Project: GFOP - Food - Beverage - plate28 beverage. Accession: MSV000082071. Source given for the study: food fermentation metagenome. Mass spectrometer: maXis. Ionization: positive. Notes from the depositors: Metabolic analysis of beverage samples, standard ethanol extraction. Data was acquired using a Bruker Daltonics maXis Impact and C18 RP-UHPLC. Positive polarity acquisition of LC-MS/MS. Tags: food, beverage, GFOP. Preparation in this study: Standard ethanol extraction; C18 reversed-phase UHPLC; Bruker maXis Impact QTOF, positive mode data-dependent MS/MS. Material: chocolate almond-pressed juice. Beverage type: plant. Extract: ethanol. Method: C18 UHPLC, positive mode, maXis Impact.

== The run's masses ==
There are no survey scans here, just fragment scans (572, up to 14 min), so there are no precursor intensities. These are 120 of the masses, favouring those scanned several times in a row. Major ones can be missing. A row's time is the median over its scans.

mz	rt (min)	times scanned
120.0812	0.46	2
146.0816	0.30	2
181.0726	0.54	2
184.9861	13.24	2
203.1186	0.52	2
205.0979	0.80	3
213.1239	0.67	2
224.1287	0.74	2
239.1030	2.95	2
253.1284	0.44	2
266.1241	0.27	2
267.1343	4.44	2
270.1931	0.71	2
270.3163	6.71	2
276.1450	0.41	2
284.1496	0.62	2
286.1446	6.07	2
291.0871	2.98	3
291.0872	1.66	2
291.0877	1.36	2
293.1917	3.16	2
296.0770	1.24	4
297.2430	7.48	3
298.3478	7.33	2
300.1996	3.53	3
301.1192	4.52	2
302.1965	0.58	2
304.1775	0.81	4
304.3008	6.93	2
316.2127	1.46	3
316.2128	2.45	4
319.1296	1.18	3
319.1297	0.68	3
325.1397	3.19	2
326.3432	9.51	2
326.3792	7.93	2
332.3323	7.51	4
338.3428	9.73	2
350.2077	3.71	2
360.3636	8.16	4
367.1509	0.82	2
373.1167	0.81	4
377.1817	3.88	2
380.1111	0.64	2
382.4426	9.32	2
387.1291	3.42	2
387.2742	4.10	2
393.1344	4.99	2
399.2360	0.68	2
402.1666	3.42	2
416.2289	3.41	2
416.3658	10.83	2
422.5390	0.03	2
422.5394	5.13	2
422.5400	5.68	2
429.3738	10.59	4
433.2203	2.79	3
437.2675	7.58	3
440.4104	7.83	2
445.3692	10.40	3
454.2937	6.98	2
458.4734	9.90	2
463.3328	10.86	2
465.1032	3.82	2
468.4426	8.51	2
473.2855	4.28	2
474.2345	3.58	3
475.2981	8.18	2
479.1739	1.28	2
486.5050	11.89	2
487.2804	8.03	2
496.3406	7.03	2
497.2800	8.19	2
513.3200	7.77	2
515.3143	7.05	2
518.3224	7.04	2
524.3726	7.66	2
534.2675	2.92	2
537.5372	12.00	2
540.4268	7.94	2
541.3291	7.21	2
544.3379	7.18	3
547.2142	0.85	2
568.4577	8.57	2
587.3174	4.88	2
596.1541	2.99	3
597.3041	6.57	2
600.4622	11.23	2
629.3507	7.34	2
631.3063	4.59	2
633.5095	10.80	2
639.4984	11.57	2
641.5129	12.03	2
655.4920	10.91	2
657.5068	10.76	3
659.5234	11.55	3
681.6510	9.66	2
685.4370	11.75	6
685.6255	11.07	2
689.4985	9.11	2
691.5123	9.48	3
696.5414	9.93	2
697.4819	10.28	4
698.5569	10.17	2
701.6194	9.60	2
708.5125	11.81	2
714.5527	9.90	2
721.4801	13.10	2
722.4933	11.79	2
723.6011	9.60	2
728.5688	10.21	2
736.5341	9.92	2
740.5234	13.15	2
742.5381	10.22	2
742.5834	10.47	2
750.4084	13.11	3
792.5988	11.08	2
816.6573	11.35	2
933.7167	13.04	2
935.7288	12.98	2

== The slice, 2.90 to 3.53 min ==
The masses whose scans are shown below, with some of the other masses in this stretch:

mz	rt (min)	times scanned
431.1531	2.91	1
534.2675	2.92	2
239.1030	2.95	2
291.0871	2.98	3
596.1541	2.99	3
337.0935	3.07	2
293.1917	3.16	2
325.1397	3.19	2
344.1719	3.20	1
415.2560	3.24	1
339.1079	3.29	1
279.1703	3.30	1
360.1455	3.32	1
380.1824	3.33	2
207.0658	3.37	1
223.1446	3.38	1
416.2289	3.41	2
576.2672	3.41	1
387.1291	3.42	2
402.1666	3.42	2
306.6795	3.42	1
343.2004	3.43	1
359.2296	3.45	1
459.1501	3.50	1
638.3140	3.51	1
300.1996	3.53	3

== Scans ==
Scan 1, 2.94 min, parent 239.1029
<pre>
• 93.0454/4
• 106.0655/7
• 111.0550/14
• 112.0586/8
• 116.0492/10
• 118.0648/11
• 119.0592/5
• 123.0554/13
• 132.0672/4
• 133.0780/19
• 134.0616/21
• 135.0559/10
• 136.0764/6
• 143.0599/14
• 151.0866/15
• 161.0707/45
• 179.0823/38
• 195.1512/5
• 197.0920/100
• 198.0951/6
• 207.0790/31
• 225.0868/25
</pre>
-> Ion C11H15N2O4+, likely [M+H]+ of C11H14N2O4; structure open.
Annotated peaks: 93.0454 C5H5N2+; 106.0655 C7H8N+; 111.0550 C5H7N2O+; 116.0492 C8H6N+; 118.0648 C8H8N+; 123.0554 C6H7N2O+; 135.0559 C7H7N2O+; 136.0764 C8H10NO+; 143.0599 C9H7N2+; 151.0866 C8H11N2O+; 161.0707 C9H9N2O+; 179.0823 C9H11N2O2+; 197.0920 C9H13N2O3+; 225.0868 C10H13N2O4+
Ranked candidates for C11H14N2O4 [M+H]+: 4-[(2-methoxycarbonyl-4-pyridinyl)amino]butanoic acid, COC(=O)c1cc(NCCCC(=O)O)ccn1 (0.27); something else (0.73)

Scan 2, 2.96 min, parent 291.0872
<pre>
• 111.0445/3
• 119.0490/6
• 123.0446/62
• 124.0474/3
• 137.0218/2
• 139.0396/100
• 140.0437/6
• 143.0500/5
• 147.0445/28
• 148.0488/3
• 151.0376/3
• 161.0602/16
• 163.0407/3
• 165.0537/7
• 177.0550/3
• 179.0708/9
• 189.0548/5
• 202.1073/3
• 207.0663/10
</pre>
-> C15H14O6, seen as [M+H]+. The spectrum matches epicatechin, Oc1cc(O)c2c(c1)OC(c1ccc(O)c(O)c1)C(O)C2 (MSI level 2). The spectrum does not separate it from 3`,4,4`,5,7-Pentahydroxyflavan (Oc1cc(O)c2c(c1)OC(c1ccc(O)c(O)c1)CC2O). Compound class: Flavonoids.
Annotated peaks: 111.0445 C6H7O2+; 119.0490 C8H7O+; 123.0446 C7H7O2+; 139.0396 C7H7O3+; 143.0500 C10H7O+; 147.0445 C9H7O2+; 161.0602 C10H9O2+; 177.0550 C10H9O3+; 179.0708 C10H11O3+; 189.0548 C11H9O3+; 207.0663 C11H11O4+

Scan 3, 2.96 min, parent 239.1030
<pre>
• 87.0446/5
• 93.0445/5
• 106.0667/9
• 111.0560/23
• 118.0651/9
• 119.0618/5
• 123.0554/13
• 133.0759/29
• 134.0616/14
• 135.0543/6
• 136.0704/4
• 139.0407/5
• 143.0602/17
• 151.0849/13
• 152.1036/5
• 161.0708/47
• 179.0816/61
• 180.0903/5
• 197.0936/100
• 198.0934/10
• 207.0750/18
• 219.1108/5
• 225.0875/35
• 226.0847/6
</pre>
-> Ion C11H15N2O4+, likely [M+H]+ of C11H14N2O4; structure open.
Annotated peaks: 87.0446 C4H7O2+; 93.0445 C5H5N2+; 111.0560 C5H7N2O+; 118.0651 C8H8N+; 123.0554 C6H7N2O+; 133.0759 C8H9N2+; 143.0602 C9H7N2+; 161.0708 C9H9N2O+; 179.0816 C9H11N2O2+; 197.0936 C9H13N2O3+; 225.0875 C10H13N2O4+
Ranked candidates for C11H14N2O4 [M+H]+: 4-[(2-methoxycarbonyl-4-pyridinyl)amino]butanoic acid, COC(=O)c1cc(NCCCC(=O)O)ccn1 (0.27); something else (0.73)

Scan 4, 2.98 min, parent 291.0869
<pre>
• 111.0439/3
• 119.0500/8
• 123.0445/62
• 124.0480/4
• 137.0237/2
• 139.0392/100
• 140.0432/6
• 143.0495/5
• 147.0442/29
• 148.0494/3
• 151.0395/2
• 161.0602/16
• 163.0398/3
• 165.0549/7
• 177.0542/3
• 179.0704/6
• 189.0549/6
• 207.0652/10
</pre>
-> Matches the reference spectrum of epicatechin. Formula C15H14O6, ion [M+H]+, structure Oc1ccc(C2Oc3cc(O)cc(O)c3CC2O)cc1O. Alternative with the same formula: 3`,4,4`,5,7-Pentahydroxyflavan (Oc1cc(O)c2c(c1)OC(c1ccc(O)c(O)c1)CC2O). Belongs to Phenylpropanoids and polyketides > Flavonoids.
Annotated peaks: 111.0439 C6H7O2+; 119.0500 C8H7O+; 123.0445 C7H7O2+; 137.0237 C7H5O3+; 139.0392 C7H7O3+; 143.0495 C10H7O+; 147.0442 C9H7O2+; 151.0395 C8H7O3+; 161.0602 C10H9O2+; 163.0398 C9H7O3+; 165.0549 C9H9O3+; 179.0704 C10H11O3+; 189.0549 C11H9O3+; 207.0652 C11H11O4+

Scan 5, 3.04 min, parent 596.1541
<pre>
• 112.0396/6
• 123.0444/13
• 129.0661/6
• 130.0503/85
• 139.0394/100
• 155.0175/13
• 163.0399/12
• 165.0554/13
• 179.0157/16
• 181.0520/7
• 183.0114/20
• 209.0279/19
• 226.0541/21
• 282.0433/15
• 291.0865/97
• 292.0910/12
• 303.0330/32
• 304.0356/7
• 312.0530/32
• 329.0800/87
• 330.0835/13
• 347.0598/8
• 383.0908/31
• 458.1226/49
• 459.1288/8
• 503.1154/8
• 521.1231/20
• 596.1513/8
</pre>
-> Ion formula probably C25H30N3O12S+.
Annotated peaks: 112.0396 C5H6NO2+; 123.0444 C7H7O2+; 129.0661 C5H9N2O2+; 130.0503 C5H8NO3+; 139.0394 C7H7O3+; 163.0399 C9H7O3+; 165.0554 C9H9O3+; 179.0157 C7H5N3OS+•; 183.0114 C8H7O3S+; 209.0279 C10H9O3S+; 226.0541 C10H12NO3S+; 329.0800 C13H17N2O6S+; 347.0598 C17H15O6S+; 503.1154 C23H23N2O9S+; 521.1231 C23H25N2O10S+; 596.1513 C25H30N3O12S+ precursor

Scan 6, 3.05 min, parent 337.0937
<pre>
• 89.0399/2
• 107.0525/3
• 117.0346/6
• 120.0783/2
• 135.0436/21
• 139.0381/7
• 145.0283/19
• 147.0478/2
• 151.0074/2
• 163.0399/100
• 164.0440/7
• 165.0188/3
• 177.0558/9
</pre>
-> Ion C16H17O8+, likely [M+H]+ of C16H16O8; structure open. Class: Cinnamic acids and derivatives.
Annotated peaks: 117.0346 C8H5O+; 135.0436 C8H7O2+; 145.0283 C9H5O2+; 163.0399 C9H7O3+; 177.0558 C10H9O3+
Ranked candidates for C16H16O8 [M+H]+: Dactylifric acid, O=C(C=Cc1ccc(O)c(O)c1)OC1C=C(C(=O)O)CC(O)C1O (0.14); 3-Caffeoylquinic acid lactone, O=C(C=Cc1ccc(O)c(O)c1)OC1CC2(O)CC(OC2=O)C1O (0.09); 4-o-caffeoylshikimic acid, O=C(C=Cc1ccc(O)c(O)c1)OC1C(O)C=C(C(=O)O)CC1O (0.07); O=C(C=Cc1ccc(O)c(O)c1)OC12CC(O)C(O)C(C1)OC2=O (0.05); something else (0.65)

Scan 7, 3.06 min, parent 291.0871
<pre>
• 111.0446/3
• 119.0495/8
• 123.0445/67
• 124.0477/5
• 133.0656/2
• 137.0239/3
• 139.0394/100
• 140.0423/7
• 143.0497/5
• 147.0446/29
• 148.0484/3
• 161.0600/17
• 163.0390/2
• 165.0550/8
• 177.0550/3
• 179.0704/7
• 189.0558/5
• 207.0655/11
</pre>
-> Neutral formula C15H14O6 ([M+H]+); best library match epicatechin, SMILES Oc1cc(O)c2c(c1)OC(c1ccc(O)c(O)c1)C(O)C2. Alternative with the same formula: 3`,4,4`,5,7-Pentahydroxyflavan (Oc1cc(O)c2c(c1)OC(c1ccc(O)c(O)c1)CC2O). (Flavonoids).
Annotated peaks: 111.0446 C6H7O2+; 119.0495 C8H7O+; 123.0445 C7H7O2+; 133.0656 C9H9O+; 137.0239 C7H5O3+; 139.0394 C7H7O3+; 143.0497 C10H7O+; 147.0446 C9H7O2+; 161.0600 C10H9O2+; 163.0390 C9H7O3+; 165.0550 C9H9O3+; 177.0550 C10H9O3+; 179.0704 C10H11O3+; 189.0558 C11H9O3+; 207.0655 C11H11O4+

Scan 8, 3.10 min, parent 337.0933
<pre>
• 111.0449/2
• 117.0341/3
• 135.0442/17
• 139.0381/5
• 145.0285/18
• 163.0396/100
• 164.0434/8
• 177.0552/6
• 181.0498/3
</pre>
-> Ion C16H17O8+, likely [M+H]+ of C16H16O8; structure open. Class: Cinnamic acids and derivatives.
Annotated peaks: 135.0442 C8H7O2+; 145.0285 C9H5O2+; 163.0396 C9H7O3+; 177.0552 C10H9O3+
Ranked candidates for C16H16O8 [M+H]+: Dactylifric acid, O=C(C=Cc1ccc(O)c(O)c1)OC1C=C(C(=O)O)CC(O)C1O (0.14); 3-Caffeoylquinic acid lactone, O=C(C=Cc1ccc(O)c(O)c1)OC1CC2(O)CC(OC2=O)C1O (0.09); 4-o-caffeoylshikimic acid, O=C(C=Cc1ccc(O)c(O)c1)OC1C(O)C=C(C(=O)O)CC1O (0.07); O=C(C=Cc1ccc(O)c(O)c1)OC12CC(O)C(O)C(C1)OC2=O (0.05); something else (0.65)

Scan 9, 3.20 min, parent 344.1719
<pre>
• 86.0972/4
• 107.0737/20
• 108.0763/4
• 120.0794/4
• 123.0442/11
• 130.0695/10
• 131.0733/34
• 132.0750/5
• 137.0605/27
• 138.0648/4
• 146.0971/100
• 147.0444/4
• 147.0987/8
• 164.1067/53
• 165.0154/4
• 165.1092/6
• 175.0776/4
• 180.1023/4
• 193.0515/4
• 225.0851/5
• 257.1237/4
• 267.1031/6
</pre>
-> Small ions: 146.0971 C10H12N+, 137.0605 C8H9O2+.

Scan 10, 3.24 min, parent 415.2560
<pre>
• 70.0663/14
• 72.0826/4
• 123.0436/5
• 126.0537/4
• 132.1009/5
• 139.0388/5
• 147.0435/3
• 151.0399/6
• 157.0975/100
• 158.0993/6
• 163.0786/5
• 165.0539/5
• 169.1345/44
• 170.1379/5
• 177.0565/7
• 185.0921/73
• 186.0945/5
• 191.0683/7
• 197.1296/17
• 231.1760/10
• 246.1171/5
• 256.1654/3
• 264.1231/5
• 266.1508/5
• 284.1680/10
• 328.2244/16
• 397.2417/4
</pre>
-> Ion C19H35N4O6+, likely [M+H]+ of C19H34N4O6; structure open. Class: Polypeptides.
Annotated peaks: 70.0663 C4H8N+; 123.0436 C7H7O2+; 139.0388 C7H7O3+; 151.0399 C8H7O3+; 157.0975 C7H13N2O2+; 169.1345 C9H17N2O+; 185.0921 C8H13N2O3+; 197.1296 C10H17N2O2+; 231.1760 C16H23O+; 266.1508 C13H20N3O3+; 328.2244 C16H30N3O4+
Ranked candidates for C19H34N4O6 [M+H]+: CC(C)CC(NC(=O)C(NC(=O)C1CCCN1C(=O)C(N)CO)C(C)C)C(=O)O (in silico) (0.09); CCC(C)C(NC(=O)C(NC(=O)C1CCCN1C(=O)C(N)CO)C(C)C)C(=O)O (in silico) (0.04); something else (0.87)

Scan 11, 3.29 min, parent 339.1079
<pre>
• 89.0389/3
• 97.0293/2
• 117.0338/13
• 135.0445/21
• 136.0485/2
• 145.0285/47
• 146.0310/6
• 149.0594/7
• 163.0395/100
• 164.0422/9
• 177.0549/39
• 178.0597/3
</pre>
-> The ion is C16H19O8+.
Annotated peaks: 117.0338 C8H5O+; 135.0445 C8H7O2+; 145.0285 C9H5O2+; 149.0594 C9H9O2+; 163.0395 C9H7O3+; 177.0549 C10H9O3+

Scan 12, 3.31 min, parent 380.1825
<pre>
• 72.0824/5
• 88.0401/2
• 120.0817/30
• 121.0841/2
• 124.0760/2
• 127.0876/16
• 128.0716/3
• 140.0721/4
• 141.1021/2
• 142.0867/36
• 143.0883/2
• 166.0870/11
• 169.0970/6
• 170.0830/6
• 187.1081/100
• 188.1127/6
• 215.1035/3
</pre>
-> [M+H]+ of C18H25N3O6; a weak lead is Asp-Val-Phe, CC(C)C(NC(=O)C(N)CC(=O)O)C(=O)NC(Cc1ccccc1)C(=O)O or something close to it. Class: Polypeptides.
Annotated peaks: 120.0817 C8H10N+; 127.0876 C6H11N2O+; 142.0867 C7H12NO2+; 166.0870 C9H12NO2+; 169.0970 C8H13N2O2+; 187.1081 C8H15N2O3+

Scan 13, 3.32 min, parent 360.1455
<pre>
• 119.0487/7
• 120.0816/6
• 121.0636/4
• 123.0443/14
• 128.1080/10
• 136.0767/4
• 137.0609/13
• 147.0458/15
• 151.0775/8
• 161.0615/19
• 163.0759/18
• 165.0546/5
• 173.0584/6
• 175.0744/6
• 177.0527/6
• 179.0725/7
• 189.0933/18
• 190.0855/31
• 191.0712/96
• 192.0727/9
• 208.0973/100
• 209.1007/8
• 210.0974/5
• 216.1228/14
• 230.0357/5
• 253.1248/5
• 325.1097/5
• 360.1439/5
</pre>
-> Ion C19H22NO6+, likely [M+H]+ of C19H21NO6; structure open. Class: Flavonoids.
Annotated peaks: 119.0487 C8H7O+; 120.0816 C8H10N+; 123.0443 C7H7O2+; 128.1080 C7H14NO+; 136.0767 C8H10NO+; 137.0609 C8H9O2+; 163.0759 C10H11O2+; 165.0546 C9H9O3+; 191.0712 C11H11O3+; 208.0973 C11H14NO3+; 210.0974 C7H16NO6+; 360.1439 C19H22NO6+ precursor
Ranked candidates for C19H21NO6 [M+H]+: Oc1ccc(C2Oc3cc(O)c(C4CCCN4)c(O)c3CC2O)cc1O (in silico) (0.12); Oc1ccc(C2Oc3c(c(O)cc(O)c3C3CCCN3)CC2O)cc1O (in silico) (0.03); something else (0.85)

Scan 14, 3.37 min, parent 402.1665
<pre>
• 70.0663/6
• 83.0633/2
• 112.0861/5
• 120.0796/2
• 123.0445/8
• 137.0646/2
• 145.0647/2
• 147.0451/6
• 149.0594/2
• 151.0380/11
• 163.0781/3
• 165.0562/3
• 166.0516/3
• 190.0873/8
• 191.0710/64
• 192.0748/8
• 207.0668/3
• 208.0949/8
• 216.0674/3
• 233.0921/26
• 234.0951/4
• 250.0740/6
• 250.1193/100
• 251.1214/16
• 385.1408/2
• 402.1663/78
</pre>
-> Ion C20H24N3O6+, likely [M+H]+ of C20H23N3O6; structure open.
Annotated peaks: 70.0663 C4H8N+; 123.0445 C7H7O2+; 147.0451 C9H7O2+; 151.0380 C6H5N3O2+•; 190.0873 C11H12NO2+; 191.0710 C11H11O3+; 233.0921 C12H13N2O3+; 250.1193 C12H16N3O3+; 402.1663 C20H24N3O6+ precursor

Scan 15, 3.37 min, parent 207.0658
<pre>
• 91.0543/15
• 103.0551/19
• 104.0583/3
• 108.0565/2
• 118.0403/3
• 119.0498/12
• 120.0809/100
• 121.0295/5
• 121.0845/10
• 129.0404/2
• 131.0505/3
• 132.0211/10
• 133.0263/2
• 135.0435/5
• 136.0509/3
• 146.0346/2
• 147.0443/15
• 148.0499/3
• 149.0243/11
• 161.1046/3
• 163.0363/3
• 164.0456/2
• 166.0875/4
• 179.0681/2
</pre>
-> Losses from the precursor: C2H4O2 to 147.0443. Small ions: 103.0551 C8H7+, 91.0543 C7H7+.

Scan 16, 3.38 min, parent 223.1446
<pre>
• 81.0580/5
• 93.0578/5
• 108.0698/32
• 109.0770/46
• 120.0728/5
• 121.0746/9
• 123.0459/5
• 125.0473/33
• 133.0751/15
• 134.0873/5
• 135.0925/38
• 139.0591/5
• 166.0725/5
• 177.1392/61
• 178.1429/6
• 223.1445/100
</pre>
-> The ion is C12H19N2O2+. Class: Carboxylic acids and derivatives.
Annotated peaks: 109.0770 C6H9N2+; 125.0473 C6H7NO2+•; 135.0925 C8H11N2+; 177.1392 C11H17N2+; 223.1445 C12H19N2O2+ precursor

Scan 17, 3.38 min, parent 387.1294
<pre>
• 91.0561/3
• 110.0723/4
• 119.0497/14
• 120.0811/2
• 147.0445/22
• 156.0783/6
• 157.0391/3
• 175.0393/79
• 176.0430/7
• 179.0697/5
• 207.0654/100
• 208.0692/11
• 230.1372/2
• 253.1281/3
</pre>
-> Ion C17H23O10+, likely [M+H]+ of C17H22O10; structure open. Class: Cinnamic acids and derivatives.
Annotated peaks: 119.0497 C8H7O+; 147.0445 C9H7O2+; 175.0393 C10H7O3+; 207.0654 C11H11O4+
Ranked candidates for C17H22O10 [M+H]+: COc1cc(C=CC(=O)OCC2OC(O)C(O)C(O)C2O)cc(OC)c1O (0.11); Sinapoylhexoside, COc1cc(C=CC(=O)OC2OC(CO)C(O)C(O)C2O)cc(OC)c1O (0.10); something else (0.79)

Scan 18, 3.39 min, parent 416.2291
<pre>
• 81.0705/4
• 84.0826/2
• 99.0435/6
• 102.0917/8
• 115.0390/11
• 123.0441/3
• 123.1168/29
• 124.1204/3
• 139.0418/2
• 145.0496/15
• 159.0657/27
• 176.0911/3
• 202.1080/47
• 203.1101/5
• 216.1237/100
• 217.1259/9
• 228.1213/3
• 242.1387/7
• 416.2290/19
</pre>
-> Ion C20H34NO8+, likely [M+H]+ of C20H33NO8; structure open.
Annotated peaks: 99.0435 C5H7O2+; 102.0917 C5H12NO+; 115.0390 C5H7O3+; 123.1168 C9H15+; 145.0496 C6H9O4+; 159.0657 C7H11O4+; 202.1080 C9H16NO4+; 216.1237 C10H18NO4+; 242.1387 C12H20NO4+; 416.2290 C20H34NO8+ precursor
Ranked candidates for C20H33NO8 [M+H]+: COC(=O)CCC(=O)OCCN1C(C)(C)CC(OC(=O)CCC(=O)O)CC1(C)C (in silico) (0.17); something else (0.83)

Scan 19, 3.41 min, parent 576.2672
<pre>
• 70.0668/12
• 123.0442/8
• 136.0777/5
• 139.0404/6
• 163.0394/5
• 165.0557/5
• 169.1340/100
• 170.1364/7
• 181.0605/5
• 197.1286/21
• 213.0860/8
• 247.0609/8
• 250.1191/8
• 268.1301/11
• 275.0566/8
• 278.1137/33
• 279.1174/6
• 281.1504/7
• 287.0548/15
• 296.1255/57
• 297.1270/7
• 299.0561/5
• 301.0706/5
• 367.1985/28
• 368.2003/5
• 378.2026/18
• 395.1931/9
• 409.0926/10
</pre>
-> Ion C27H38N5O9+, likely [M+H]+ of C27H37N5O9; structure open.
Annotated peaks: 123.0442 C7H7O2+; 139.0404 C7H7O3+; 163.0394 C9H7O3+; 165.0557 C9H9O3+; 169.1340 C9H17N2O+; 181.0605 C8H9N2O3+; 197.1286 C10H17N2O2+; 247.0609 C13H11O5+; 250.1191 C12H16N3O3+; 268.1301 C12H18N3O4+; 278.1137 C13H16N3O4+; 281.1504 C14H21N2O4+; 296.1255 C13H18N3O5+; 301.0706 C16H13O6+; 378.2026 C19H28N3O5+; 395.1931 C18H27N4O6+
Ranked candidates for C27H37N5O9 [M+H]+: CC(C)C(NC(=O)C1CCCN1C(=O)C(CO)NC(=O)C1CCC(=O)N1)C(=O)NC(Cc1ccc(O)cc1)C(=O)O (in silico) (0.11); something else (0.89)

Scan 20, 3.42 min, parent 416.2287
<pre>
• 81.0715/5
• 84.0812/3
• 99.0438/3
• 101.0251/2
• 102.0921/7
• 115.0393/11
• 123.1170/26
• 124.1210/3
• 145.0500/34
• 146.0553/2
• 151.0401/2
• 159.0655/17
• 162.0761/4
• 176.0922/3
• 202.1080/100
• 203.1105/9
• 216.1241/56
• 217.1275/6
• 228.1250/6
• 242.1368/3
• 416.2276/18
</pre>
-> Ion C20H34NO8+, likely [M+H]+ of C20H33NO8; structure open.
Annotated peaks: 102.0921 C5H12NO+; 115.0393 C5H7O3+; 123.1170 C9H15+; 145.0500 C6H9O4+; 159.0655 C7H11O4+; 202.1080 C9H16NO4+; 216.1241 C10H18NO4+; 416.2276 C20H34NO8+ precursor
Ranked candidates for C20H33NO8 [M+H]+: COC(=O)CCC(=O)OC1CC(C)(C)N(CCOC(=O)CCC(=O)O)C(C)(C)C1 (in silico) (0.21); something else (0.79)

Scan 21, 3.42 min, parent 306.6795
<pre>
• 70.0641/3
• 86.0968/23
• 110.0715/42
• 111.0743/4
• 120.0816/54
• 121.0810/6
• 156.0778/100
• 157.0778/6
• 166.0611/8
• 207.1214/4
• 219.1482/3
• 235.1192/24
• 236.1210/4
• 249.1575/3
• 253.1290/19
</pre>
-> Small ions: 86.0968 C5H12N+. Often a marker: 86.0968 (leucine or isoleucine immonium); isomers are possible.

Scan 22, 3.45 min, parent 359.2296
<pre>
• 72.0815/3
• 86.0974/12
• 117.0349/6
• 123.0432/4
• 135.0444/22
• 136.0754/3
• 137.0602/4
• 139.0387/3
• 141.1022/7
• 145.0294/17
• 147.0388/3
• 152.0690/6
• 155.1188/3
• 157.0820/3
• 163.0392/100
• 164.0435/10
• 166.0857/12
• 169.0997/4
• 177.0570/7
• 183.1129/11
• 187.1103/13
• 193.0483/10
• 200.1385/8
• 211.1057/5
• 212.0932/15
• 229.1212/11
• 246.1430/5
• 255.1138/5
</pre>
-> Ion formula probably C16H31N4O5+. This spectrum alone may not be enough to confirm it.
Annotated peaks: 86.0974 C5H12N+; 135.0444 C8H7O2+; 141.1022 C7H13N2O+; 145.0294 C9H5O2+; 163.0392 C9H7O3+; 166.0857 C7H10N4O+•; 183.1129 C9H15N2O2+; 187.1103 C11H13N3+•; 212.0932 C10H14NO4+; 229.1212 C13H15N3O+•
Ranked candidates for C16H30N4O5 [M+H]+: Ile-Gln-Val, CCC(C)C(N)C(=O)NC(CCC(N)=O)C(=O)NC(C(=O)O)C(C)C (0.09); Leu-Gln-Val, CC(C)CC(N)C(=O)NC(CCC(N)=O)C(=O)NC(C(=O)O)C(C)C (0.05); something else (0.86)

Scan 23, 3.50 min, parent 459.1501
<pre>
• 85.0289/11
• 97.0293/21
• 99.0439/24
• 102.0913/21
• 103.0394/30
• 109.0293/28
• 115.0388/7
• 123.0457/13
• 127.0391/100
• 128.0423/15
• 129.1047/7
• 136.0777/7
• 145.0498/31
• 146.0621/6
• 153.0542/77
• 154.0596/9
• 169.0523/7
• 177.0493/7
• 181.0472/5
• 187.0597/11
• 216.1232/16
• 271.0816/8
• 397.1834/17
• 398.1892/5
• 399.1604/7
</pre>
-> Small ions: 115.0388 C5H7O3+, 109.0293 C6H5O2+, 103.0394 C4H7O3+, 97.0293 C5H5O2+, 85.0289 C4H5O2+.

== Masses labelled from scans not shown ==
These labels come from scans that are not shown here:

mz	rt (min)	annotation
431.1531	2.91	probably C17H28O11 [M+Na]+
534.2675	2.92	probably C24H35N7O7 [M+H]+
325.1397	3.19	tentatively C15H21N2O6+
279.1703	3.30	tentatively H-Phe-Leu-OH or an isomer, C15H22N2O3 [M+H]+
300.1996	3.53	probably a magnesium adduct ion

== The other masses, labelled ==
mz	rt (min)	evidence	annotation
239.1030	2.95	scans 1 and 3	probably C11H14N2O4 [M+H]+
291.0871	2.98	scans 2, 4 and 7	putatively epicatechin or an isomer, C15H14O6 [M+H]+
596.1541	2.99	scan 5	tentatively C25H30N3O12S+
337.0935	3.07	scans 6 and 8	probably C16H16O8 [M+H]+
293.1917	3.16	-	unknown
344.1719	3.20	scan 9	unknown
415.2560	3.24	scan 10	probably C19H34N4O6 [M+H]+
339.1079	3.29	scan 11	C16H19O8+
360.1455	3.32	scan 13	probably C19H21NO6 [M+H]+
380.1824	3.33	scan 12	tentatively Asp-Val-Phe or an isomer, C18H25N3O6 [M+H]+
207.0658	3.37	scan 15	unknown
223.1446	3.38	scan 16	C12H19N2O2+
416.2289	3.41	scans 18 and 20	probably C20H33NO8 [M+H]+
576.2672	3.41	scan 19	probably C27H37N5O9 [M+H]+
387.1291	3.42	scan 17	probably C17H22O10 [M+H]+
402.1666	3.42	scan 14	probably C20H23N3O6 [M+H]+
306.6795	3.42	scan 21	unknown
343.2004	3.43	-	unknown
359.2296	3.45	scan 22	tentatively C16H31N4O5+
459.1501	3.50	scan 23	unknown
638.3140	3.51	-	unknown